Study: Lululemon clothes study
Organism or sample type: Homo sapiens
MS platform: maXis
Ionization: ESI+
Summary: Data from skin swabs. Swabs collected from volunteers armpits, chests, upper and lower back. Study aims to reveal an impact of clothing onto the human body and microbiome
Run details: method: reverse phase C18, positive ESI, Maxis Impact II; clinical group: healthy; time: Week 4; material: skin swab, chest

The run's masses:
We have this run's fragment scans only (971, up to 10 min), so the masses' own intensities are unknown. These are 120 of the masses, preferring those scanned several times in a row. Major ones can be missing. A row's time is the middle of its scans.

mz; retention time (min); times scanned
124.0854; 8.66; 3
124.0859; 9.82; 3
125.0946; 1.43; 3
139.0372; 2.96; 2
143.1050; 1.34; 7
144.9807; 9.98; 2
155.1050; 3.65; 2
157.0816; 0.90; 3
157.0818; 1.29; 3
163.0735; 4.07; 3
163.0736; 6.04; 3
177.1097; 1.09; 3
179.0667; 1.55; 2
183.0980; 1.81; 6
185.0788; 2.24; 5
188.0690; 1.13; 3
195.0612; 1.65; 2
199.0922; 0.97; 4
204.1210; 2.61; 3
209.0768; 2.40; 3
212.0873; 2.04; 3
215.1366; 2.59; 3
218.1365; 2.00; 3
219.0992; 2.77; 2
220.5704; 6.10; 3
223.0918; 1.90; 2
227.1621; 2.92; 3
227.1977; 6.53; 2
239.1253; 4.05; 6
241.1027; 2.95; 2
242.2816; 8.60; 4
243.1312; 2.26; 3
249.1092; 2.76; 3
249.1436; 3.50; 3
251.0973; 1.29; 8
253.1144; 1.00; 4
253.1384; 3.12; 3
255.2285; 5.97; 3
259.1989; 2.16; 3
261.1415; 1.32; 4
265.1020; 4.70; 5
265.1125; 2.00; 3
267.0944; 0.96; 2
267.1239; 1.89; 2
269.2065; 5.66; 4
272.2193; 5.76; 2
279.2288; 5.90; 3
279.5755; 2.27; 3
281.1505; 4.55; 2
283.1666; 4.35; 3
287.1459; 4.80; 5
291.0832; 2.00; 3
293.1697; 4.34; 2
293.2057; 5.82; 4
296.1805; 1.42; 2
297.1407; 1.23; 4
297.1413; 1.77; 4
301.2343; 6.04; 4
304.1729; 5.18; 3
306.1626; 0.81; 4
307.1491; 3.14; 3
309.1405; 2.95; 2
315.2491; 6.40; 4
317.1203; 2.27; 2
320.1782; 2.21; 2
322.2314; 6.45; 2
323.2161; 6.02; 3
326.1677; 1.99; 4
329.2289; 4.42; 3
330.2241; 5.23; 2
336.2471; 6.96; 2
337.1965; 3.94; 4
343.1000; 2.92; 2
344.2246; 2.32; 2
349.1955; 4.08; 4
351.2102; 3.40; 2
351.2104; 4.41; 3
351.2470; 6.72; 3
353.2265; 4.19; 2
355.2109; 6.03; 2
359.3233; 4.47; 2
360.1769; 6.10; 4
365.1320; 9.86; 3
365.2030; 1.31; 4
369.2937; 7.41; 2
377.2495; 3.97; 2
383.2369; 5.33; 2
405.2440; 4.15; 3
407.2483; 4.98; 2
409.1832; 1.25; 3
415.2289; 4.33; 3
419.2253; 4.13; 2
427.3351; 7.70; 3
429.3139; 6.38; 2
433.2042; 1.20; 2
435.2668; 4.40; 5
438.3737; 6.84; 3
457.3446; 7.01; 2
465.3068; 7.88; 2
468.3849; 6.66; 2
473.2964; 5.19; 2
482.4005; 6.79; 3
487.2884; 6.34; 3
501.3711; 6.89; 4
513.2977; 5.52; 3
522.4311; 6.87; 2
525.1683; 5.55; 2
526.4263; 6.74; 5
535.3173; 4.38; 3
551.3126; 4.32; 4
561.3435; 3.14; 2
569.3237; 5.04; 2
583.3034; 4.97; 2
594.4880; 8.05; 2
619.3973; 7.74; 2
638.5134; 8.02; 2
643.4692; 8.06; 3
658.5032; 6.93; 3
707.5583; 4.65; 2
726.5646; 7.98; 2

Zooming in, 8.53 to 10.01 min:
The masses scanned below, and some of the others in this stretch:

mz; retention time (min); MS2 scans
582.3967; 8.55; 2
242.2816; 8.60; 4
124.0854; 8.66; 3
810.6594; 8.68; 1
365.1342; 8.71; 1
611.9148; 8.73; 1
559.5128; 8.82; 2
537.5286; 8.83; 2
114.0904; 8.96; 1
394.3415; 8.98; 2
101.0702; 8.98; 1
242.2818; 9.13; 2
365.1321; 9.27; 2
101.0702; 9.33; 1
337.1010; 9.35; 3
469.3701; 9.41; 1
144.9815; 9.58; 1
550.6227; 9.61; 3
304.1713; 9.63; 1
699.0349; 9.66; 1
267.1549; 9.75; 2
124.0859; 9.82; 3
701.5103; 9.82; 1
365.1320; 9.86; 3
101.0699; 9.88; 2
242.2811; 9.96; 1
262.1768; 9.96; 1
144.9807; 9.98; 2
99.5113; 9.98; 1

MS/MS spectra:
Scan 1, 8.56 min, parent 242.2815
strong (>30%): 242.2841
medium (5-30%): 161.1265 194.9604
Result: Tentative composition C16H36N+. This scan alone may not settle the call.

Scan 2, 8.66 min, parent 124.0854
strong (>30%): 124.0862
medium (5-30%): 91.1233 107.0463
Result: Ion formula C6H10N3+; adduct and structure open. This scan alone may not settle the call.

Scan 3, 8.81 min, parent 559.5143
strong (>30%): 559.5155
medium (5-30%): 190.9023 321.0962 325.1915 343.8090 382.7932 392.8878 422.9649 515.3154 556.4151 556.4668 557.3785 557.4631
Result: Tentative composition C34H68N2NaO2+. Another ion of the same compound would help confirm this.

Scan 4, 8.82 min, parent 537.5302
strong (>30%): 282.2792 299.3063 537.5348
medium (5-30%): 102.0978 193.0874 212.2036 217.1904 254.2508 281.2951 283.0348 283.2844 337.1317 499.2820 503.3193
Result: [M+H]+ of C34H68N2O2; a weak lead is N-[2-(hexadecanoylamino)ethyl]hexadecanamide, CCCCCCCCCCCCCCCC(=O)NCCNC(=O)CCCCCCCCCCCCCCC or something close to it. Confidence 0.59. Likely class: Fatty Acyls. This scan alone may not settle the call.
Peak assignments:
- 537.5348: precursor
- 299.3063: C18H39N2O+
- 282.2792: C18H36NO+
- 281.2951: C18H37N2+
- 254.2508: C16H32NO+
- 217.1904: C11H25N2O2+

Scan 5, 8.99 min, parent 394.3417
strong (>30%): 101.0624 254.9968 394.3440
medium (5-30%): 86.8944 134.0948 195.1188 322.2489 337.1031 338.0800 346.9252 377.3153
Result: Tentative composition C28H44N+. This scan alone may not settle the call.

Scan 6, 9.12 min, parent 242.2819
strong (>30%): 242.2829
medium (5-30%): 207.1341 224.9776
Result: Tentative composition C16H36N+. This scan alone may not settle the call.

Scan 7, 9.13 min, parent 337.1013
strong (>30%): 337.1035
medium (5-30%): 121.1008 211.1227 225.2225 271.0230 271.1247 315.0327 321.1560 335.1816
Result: Tentative composition C18H18NaO5+. Another ion of the same compound would help confirm this.

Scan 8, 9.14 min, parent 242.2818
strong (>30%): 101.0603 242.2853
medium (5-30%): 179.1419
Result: Tentative composition C16H36N+. This scan alone may not settle the call.

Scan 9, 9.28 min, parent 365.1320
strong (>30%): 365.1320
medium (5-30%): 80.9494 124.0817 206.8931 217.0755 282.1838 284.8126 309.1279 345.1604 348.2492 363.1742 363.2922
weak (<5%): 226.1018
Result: Tentative composition C20H22NaO5+. Another ion of the same compound would help confirm this.

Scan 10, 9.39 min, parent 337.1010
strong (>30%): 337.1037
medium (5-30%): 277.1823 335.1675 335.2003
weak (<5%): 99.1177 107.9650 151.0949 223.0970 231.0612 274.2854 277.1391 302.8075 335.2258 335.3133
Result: Tentative composition C18H18NaO5+. Another ion of the same compound would help confirm this.

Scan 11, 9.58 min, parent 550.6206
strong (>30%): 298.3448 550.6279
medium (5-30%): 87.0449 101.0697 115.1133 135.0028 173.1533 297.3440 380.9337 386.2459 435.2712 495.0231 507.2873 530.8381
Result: By mass alone: 101.0697 C4H9N2O+, 87.0449 C4H7O2+.

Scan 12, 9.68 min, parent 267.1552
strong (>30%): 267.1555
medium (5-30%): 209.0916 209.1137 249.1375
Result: Tentative composition C13H24NaO4+. This scan alone may not settle the call.

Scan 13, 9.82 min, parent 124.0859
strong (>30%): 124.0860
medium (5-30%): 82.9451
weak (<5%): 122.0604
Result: Ion formula C6H10N3+; adduct and structure open. This scan alone may not settle the call.

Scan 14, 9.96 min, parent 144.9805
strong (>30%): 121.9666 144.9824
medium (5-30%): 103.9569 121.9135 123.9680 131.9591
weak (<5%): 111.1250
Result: Reads as inorganic or metal-containing ion. Confidence 0.80.

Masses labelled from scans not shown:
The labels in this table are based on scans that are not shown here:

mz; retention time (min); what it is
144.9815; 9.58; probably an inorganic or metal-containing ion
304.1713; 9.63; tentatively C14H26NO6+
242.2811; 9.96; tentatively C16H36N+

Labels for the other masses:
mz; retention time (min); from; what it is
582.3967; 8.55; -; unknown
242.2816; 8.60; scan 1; tentatively C16H36N+
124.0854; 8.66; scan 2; probably C6H10N3+
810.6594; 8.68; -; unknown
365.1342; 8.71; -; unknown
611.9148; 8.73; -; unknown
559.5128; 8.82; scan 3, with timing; probably [M+Na]+ of the molecule that gives 537.5286 (tentatively N-[2-(hexadecanoylamino)ethyl]hexadecanamide or an isomer), usually a lab contaminant
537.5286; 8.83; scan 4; tentatively N-[2-(hexadecanoylamino)ethyl]hexadecanamide or an isomer, C34H68N2O2 [M+H]+, usually a lab contaminant
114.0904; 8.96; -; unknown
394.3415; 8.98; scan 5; tentatively C28H44N+
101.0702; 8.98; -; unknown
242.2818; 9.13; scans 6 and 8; tentatively C16H36N+
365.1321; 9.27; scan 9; tentatively C20H22NaO5+
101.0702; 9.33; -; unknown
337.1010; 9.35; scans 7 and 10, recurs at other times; tentatively C18H18NaO5+ (perhaps background, or a peak's tail)
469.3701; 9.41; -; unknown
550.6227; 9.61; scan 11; unknown
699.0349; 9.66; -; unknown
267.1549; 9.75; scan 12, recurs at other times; tentatively C13H24NaO4+ (perhaps background, or a peak's tail)
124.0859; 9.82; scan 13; probably C6H10N3+
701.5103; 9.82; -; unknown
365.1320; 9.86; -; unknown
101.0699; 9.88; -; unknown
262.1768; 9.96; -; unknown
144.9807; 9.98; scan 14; probably an inorganic or metal-containing ion
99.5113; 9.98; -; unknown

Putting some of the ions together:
- At 8.83 min, 2 masses probably come from one molecule, tentatively N-[2-(hexadecanoylamino)ethyl]hexadecanamide or an isomer (C34H68N2O2), usually a lab contaminant: 537.5286 [M+H]+ and 559.5128 [M+Na]+.